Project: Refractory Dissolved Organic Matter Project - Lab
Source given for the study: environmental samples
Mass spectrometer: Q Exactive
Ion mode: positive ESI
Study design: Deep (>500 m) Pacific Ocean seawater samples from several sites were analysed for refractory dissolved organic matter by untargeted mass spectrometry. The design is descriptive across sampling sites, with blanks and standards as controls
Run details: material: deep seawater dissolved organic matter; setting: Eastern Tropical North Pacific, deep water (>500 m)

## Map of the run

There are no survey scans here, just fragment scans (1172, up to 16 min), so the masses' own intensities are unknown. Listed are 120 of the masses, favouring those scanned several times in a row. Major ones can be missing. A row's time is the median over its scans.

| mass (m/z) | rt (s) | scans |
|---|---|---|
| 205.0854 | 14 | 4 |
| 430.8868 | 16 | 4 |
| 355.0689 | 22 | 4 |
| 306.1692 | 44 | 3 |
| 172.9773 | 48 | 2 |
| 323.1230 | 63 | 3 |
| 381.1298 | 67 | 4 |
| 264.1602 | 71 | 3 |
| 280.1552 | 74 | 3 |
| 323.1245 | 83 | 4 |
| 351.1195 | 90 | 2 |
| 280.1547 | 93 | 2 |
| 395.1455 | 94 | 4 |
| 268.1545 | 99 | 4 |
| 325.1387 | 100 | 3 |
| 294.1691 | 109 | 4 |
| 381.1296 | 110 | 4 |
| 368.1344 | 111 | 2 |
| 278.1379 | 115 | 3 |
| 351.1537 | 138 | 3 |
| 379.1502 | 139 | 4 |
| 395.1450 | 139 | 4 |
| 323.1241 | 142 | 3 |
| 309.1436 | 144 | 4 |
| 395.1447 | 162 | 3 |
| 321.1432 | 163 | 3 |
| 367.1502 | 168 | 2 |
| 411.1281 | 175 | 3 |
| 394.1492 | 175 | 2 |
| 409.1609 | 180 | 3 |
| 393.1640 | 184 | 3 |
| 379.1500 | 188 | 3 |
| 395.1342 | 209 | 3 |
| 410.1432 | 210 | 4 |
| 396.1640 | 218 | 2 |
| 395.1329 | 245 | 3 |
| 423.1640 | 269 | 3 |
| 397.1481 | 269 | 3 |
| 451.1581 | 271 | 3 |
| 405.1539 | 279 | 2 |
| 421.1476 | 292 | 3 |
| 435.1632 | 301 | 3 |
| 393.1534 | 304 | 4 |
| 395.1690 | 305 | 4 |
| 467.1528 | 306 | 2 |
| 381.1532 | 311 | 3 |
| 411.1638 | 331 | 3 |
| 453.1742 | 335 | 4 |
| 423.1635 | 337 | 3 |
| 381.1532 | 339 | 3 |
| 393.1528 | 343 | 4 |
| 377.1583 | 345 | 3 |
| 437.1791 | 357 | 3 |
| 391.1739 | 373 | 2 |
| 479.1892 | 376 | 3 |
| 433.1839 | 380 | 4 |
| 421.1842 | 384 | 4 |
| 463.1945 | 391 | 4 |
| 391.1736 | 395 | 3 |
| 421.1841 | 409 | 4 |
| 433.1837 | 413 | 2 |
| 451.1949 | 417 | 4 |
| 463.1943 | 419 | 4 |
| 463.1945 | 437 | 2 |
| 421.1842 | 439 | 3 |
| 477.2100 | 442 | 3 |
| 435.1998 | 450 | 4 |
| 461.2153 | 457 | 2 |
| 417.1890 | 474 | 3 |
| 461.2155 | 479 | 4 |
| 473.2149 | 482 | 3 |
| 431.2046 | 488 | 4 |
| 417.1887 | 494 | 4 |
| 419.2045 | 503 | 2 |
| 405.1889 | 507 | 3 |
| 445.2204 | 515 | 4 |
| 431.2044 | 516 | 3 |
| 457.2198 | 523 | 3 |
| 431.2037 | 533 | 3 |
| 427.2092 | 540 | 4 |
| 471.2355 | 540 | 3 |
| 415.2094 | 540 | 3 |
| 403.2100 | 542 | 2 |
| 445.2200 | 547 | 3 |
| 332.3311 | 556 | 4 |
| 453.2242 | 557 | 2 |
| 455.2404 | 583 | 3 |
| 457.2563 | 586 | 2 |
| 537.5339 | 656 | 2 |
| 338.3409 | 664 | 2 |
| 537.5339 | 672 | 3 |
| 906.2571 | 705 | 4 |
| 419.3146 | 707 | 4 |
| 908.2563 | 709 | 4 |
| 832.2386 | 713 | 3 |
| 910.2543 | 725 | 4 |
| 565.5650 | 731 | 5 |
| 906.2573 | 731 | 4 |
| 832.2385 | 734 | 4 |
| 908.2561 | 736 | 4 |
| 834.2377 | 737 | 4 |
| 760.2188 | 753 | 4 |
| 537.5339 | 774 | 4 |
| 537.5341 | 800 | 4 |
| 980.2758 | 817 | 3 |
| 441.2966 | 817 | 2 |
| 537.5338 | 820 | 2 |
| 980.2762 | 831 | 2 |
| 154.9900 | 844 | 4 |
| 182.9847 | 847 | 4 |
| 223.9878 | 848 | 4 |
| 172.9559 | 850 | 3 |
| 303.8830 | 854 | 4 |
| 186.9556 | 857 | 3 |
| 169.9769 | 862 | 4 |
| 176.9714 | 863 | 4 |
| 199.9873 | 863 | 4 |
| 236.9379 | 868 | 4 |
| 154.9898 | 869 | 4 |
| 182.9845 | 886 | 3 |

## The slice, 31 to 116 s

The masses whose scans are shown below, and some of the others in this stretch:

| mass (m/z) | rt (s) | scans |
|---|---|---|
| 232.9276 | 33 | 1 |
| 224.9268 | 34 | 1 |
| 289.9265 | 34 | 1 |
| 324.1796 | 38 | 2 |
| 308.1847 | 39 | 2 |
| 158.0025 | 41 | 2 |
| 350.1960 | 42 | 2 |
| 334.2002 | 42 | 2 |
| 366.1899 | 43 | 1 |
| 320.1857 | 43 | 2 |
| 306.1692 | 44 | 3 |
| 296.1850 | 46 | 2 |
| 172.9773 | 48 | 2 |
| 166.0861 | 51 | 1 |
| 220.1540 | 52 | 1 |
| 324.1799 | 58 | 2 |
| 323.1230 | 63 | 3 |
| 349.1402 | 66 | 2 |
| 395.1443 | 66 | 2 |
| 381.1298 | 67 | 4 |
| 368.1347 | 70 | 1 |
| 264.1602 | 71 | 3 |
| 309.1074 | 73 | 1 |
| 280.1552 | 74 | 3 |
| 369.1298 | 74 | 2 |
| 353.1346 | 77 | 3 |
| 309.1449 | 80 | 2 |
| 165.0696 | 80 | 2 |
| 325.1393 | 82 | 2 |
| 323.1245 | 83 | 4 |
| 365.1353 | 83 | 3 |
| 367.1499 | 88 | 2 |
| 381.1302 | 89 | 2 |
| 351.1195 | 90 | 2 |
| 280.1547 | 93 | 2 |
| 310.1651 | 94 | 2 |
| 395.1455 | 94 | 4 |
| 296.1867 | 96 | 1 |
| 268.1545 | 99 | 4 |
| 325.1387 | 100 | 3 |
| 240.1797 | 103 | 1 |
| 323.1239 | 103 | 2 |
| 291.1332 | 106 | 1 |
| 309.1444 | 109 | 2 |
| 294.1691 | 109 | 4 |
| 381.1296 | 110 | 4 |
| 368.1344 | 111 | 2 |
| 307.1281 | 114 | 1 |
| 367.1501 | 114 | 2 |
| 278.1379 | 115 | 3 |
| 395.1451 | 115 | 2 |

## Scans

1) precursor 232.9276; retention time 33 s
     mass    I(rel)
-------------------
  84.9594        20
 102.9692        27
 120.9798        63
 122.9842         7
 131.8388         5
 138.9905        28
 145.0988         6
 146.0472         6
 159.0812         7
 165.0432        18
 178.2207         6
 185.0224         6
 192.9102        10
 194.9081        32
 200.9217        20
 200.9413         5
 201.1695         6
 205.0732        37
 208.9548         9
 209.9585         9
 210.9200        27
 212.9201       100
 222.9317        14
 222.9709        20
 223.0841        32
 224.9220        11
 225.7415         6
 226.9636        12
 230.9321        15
Likely inorganic or metal-containing ion. Estimated probability 0.65.

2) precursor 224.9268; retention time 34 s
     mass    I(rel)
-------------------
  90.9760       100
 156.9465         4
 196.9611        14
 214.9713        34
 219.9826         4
Likely inorganic or metal-containing ion. Estimated probability 0.80.

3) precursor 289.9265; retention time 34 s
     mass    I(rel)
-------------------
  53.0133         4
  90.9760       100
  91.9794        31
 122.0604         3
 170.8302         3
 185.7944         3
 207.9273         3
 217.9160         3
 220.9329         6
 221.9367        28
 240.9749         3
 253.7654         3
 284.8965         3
Likely inorganic or metal-containing ion. Estimated probability 0.80.

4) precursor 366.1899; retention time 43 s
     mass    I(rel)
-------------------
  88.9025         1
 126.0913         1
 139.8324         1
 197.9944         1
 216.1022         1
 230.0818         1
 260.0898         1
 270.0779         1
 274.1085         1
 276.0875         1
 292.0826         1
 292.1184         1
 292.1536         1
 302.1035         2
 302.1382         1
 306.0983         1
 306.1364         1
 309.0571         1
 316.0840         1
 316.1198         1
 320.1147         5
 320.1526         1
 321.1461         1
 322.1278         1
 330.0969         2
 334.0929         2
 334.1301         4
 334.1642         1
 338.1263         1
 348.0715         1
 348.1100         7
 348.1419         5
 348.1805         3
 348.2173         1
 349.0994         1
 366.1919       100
Small ions: 126.0913 C7H12NO+. No formula scored well. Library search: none.

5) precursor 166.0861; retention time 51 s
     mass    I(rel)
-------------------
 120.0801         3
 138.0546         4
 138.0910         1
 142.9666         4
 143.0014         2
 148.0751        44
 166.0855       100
C9H12NO2+; most likely C9H11NO2 as [M+H]+. No structure assigned. Estimated probability 0.94.
Peak formulas, by exact mass:
  166.0855 = precursor
  148.0751 = C9H10NO+ loss of H2O
  138.0546 = C7H8NO2+ loss of C2H4
  120.0801 = C8H10N+ loss of CH2O2

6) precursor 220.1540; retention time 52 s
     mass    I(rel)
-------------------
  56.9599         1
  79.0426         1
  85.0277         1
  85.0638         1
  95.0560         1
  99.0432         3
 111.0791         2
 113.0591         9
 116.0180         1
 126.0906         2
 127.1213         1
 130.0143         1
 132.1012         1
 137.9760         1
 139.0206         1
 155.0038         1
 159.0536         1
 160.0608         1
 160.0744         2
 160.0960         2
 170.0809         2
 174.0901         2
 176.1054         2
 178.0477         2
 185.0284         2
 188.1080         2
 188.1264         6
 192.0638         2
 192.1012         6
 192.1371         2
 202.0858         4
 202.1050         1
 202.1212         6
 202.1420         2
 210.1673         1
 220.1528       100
Ion formula probably C10H22NO4+.

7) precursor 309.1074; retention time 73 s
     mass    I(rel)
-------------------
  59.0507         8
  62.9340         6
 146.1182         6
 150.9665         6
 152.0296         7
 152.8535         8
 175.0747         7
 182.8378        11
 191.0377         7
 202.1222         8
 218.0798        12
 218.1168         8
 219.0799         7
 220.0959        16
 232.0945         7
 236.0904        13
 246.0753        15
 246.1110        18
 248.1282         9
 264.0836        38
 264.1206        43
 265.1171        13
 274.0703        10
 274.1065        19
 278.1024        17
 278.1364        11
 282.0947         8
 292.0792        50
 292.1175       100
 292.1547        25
Ion formula probably C14H17N2O6+. Much of the strong signal is not assigned to this ion.

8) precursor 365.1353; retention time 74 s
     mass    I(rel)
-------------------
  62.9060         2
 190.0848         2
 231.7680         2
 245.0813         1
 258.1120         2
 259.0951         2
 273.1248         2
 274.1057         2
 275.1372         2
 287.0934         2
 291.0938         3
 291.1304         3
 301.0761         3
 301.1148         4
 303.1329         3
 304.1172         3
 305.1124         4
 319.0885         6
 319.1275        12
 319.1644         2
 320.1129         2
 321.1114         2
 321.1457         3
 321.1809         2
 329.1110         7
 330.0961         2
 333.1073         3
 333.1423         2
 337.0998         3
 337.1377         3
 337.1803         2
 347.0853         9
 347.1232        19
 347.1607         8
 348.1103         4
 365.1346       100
Ion formula probably C20H22NaO5+. This ion alone may not settle the call.

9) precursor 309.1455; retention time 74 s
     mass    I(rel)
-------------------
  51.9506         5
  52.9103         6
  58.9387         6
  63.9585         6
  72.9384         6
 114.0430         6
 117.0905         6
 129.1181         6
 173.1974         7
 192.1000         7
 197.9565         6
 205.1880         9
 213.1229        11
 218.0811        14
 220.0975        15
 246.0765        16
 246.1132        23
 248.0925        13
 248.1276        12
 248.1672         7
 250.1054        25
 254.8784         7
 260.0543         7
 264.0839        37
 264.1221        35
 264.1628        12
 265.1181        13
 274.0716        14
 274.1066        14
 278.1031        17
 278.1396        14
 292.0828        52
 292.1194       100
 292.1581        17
Ion formula probably C15H21N2O5+. A better scan would help confirm this.

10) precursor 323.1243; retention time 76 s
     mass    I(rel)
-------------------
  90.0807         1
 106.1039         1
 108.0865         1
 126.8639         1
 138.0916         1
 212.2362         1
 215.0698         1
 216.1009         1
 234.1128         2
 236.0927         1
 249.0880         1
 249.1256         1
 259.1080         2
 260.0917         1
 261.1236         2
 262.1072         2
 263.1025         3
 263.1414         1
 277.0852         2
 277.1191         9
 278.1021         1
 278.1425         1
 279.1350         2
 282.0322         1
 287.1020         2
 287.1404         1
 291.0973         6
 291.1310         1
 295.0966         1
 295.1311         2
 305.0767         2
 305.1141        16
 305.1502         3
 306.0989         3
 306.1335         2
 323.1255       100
Losses from the precursor: H2O to 305.1141, CH4O to 291.0973, CH2O2 to 277.1191, C2H4O2 to 263.1025. Tentative formulas, best first: C18H20NaO4+ 0.14. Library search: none.

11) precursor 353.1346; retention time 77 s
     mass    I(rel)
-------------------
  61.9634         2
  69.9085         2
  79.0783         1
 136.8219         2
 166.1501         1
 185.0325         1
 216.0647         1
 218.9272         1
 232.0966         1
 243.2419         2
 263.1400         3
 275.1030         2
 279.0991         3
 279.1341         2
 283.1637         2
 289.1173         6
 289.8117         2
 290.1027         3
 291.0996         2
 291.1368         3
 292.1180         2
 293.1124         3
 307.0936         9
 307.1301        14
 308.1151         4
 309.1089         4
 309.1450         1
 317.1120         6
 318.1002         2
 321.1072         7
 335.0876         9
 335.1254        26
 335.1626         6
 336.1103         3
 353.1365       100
Losses from the precursor: CH4O to 321.1072, 2 H2O to 317.1120, C2H4O2 to 293.1124, CH2O2 + H2O to 289.1173. No formula scored well. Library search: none.

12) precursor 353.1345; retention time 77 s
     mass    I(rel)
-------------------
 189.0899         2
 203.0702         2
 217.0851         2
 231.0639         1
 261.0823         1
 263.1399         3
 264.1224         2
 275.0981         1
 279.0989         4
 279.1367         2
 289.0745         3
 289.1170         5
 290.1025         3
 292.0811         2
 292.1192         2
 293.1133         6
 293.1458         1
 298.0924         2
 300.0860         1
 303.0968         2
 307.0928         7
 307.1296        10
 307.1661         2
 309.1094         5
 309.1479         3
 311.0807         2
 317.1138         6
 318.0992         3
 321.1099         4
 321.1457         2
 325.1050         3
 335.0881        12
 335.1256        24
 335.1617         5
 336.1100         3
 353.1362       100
Losses from the precursor: 2 H2O to 317.1138, CH2O2 to 307.1296, C2H6O to 307.0928, C2H4O2 to 293.1133. No formula scored well. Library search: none.

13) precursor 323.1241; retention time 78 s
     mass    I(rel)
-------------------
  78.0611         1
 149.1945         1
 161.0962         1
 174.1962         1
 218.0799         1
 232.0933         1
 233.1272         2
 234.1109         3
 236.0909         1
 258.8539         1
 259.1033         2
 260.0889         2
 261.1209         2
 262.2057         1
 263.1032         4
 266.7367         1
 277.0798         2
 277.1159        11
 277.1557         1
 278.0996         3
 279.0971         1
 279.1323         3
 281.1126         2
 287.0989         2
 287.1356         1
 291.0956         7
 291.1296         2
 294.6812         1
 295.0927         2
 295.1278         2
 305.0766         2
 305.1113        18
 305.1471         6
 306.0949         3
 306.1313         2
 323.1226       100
Ion formula probably C15H19N2O6+. Estimated probability 0.53.
Peak formulas, by exact mass:
  323.1226 = precursor
  306.0949 = C15H16NO6+ loss of NH3
  305.1113 = C15H17N2O5+ loss of H2O
  295.1278 = C14H19N2O5+ loss of CO
  291.0956 = C14H15N2O5+ loss of CH4O
  281.1126 = C13H17N2O5+ loss of C2H2O
  279.1323 = C14H19N2O4+ loss of CO2
  279.0971 = C13H15N2O5+ loss of C2H4O
  277.1159 = C14H17N2O4+ loss of CH2O2
  277.0798 = C13H13N2O5+ loss of C2H6O
  259.1033 = C11H17NO6+•
  236.0909 = C12H14NO4+ loss of C3H5NO2
  234.1109 = C13H16NO3+ loss of C2H3NO3
  233.1272 = C13H17N2O2+ loss of C2H2O4
  218.0799 = C12H12NO3+
  161.0962 = C11H13O+

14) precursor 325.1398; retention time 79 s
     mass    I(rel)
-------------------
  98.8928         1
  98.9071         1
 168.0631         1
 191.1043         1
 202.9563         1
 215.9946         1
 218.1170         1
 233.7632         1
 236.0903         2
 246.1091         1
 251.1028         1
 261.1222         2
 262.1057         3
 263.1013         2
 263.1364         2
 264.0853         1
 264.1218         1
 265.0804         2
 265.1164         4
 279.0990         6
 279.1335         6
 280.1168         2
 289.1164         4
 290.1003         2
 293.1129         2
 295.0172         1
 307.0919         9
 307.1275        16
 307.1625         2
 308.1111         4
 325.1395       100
C15H21N2O6+; most likely C15H20N2O6 as [M+H]+. No structure assigned. Estimated probability 0.79.
Peak formulas, by exact mass:
  325.1395 = precursor
  308.1111 = C15H18NO6+ loss of NH3
  307.1275 = C15H19N2O5+ loss of H2O
  293.1129 = C14H17N2O5+ loss of CH4O
  290.1003 = C15H16NO5+ loss of H2O + NH3
  289.1164 = C15H17N2O4+ loss of 2 H2O
  280.1168 = C14H18NO5+ loss of CH3NO
  279.1335 = C14H19N2O4+ loss of CH2O2
  265.1164 = C13H17N2O4+ loss of C2H4O2
  265.0804 = C12H13N2O5+ loss of C3H8O
  264.1218 = C14H18NO4+ loss of CH3NO2
  264.0853 = C13H14NO5+ loss of C2H7NO
  263.1013 = C13H15N2O4+ loss of C2H6O2
  262.1057 = C14H16NO4+ loss of CH5NO2
  261.1222 = C14H17N2O3+ loss of CH2O2 + H2O
  236.0903 = C12H14NO4+ loss of C3H7NO2
  218.1170 = C13H16NO2+

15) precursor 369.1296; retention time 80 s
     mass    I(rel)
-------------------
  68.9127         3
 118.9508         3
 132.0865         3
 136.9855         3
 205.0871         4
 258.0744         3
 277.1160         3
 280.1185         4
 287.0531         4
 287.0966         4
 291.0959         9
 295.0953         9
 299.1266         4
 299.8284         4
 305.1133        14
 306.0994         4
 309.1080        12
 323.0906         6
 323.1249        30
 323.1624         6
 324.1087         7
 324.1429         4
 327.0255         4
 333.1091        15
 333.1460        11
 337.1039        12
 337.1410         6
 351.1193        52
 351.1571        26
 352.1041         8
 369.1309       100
Losses from the precursor: H2O to 351.1193, CH3NO to 324.1087, C2H4O2 to 309.1080, CH2O2 + H2O to 305.1133. No formula scored well. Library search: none.

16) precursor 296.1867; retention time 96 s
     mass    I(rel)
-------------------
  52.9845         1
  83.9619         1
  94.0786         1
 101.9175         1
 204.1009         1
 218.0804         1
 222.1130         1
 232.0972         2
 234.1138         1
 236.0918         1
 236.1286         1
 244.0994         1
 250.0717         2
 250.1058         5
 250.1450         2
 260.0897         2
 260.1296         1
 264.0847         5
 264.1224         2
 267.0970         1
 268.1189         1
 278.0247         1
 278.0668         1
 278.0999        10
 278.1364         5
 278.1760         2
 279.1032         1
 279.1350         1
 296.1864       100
Losses from the precursor: H2O to 278.1760, C2H6O to 250.1450. No formula scored well. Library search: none.

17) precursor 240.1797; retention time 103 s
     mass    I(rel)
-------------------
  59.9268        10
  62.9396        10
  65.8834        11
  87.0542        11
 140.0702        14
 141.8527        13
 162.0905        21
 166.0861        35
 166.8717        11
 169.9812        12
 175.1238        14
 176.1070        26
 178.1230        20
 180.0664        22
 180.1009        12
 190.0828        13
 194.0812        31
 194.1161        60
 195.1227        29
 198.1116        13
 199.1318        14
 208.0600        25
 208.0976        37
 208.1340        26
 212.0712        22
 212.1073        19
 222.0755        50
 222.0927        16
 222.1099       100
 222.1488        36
Composition C10H26NO5+; not identified further. A better scan would help confirm this.

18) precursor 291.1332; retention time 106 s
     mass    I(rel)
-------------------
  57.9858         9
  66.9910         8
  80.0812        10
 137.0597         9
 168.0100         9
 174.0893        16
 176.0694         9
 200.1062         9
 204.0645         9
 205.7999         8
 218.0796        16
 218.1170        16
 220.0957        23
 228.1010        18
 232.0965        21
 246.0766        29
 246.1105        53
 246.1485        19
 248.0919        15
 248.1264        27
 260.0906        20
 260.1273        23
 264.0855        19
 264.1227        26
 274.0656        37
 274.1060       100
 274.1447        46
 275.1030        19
Composition C15H19N2O4+; not identified further. A better scan would help confirm this. Estimated probability 0.96.
Peak formulas, by exact mass:
  274.1060 = C15H16NO4+ loss of NH3
  264.1227 = C14H18NO4+ loss of HCN
  260.0906 = C14H14NO4+ loss of CH5N
  248.1264 = C14H18NO3+ loss of HNCO
  246.1105 = C14H16NO3+ loss of CH3NO
  232.0965 = C13H14NO3+ loss of C2H5NO
  228.1010 = C14H14NO2+ loss of CH5NO2
  220.0957 = C12H14NO3+ loss of C3H5NO
  218.1170 = C13H16NO2+ loss of C2H3NO2
  218.0796 = C12H12NO3+ loss of C3H7NO
  204.0645 = C11H10NO3+ loss of C4H9NO
  200.1062 = C13H14NO+ loss of C2H5NO3
  176.0694 = C10H10NO2+
  137.0597 = C8H9O2+

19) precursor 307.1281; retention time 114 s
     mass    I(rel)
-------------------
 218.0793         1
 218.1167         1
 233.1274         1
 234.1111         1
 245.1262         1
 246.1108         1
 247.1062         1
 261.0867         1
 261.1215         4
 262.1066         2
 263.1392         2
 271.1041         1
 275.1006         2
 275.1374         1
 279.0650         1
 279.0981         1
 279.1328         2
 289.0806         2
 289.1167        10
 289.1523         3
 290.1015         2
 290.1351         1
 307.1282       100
Composition C15H19N2O5+; not identified further. Estimated probability 1.00.
Peak formulas, by exact mass:
  307.1282 = precursor
  290.1015 = C15H16NO5+ loss of NH3
  289.1167 = C15H17N2O4+ loss of H2O
  279.1328 = C14H19N2O4+ loss of CO
  275.1006 = C14H15N2O4+ loss of CH4O
  262.1066 = C14H16NO4+ loss of CH3NO
  261.1215 = C14H17N2O3+ loss of CH2O2
  261.0867 = C13H13N2O4+ loss of C2H6O
  247.1062 = C13H15N2O3+ loss of C2H4O2
  246.1108 = C14H16NO3+ loss of CH3NO2
  234.1111 = C13H16NO3+ loss of C2H3NO2
  233.1274 = C13H17N2O2+ loss of C2H2O3
  218.1167 = C13H16NO2+ loss of C2H3NO3
  218.0793 = C12H12NO3+ loss of C3H7NO2

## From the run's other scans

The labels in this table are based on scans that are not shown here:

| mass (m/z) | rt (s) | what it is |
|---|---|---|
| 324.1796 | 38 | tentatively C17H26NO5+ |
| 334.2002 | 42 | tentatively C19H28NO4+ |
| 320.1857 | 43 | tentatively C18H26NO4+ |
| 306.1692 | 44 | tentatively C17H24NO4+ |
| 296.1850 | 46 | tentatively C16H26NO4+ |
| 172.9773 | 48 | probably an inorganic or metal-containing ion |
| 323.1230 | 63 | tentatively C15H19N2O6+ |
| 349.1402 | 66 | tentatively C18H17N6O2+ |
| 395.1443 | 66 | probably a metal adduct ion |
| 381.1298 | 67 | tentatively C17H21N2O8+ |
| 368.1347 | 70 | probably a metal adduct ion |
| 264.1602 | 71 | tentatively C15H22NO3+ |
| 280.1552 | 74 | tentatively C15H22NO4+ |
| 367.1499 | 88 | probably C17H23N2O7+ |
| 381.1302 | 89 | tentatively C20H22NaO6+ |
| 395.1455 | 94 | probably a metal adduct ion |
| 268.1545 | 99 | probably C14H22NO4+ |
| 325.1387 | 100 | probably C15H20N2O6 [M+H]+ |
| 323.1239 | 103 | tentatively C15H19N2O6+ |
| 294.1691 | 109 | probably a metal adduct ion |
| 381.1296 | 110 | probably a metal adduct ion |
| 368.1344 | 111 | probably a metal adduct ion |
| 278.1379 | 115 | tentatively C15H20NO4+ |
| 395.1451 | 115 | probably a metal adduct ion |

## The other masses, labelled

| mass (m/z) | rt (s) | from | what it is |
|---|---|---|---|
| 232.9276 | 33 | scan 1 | probably an inorganic or metal-containing ion |
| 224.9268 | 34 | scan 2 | probably an inorganic or metal-containing ion |
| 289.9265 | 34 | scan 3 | probably an inorganic or metal-containing ion |
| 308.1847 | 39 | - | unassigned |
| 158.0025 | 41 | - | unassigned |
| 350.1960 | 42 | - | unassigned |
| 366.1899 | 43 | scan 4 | unassigned |
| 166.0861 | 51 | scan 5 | probably C9H11NO2 [M+H]+ |
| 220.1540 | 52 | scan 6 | tentatively C10H22NO4+ |
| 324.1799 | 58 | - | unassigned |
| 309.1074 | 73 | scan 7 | tentatively C14H17N2O6+ (the spectrum may be mixed) |
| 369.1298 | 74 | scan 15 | unassigned |
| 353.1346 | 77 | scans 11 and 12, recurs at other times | unassigned (perhaps background, or a peak's tail) |
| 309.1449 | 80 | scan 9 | tentatively C15H21N2O5+ |
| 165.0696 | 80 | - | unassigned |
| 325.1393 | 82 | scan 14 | probably C15H20N2O6 [M+H]+ |
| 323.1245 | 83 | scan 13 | tentatively C15H19N2O6+ |
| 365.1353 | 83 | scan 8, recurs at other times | tentatively C20H22NaO5+ (perhaps background, or a peak's tail) |
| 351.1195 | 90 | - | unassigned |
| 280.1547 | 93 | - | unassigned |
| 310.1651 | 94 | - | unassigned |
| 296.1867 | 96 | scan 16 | unassigned |
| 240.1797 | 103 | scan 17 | probably C10H26NO5+ |
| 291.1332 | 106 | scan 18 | probably C15H19N2O4+ |
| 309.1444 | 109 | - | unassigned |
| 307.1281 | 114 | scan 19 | C15H19N2O5+ |
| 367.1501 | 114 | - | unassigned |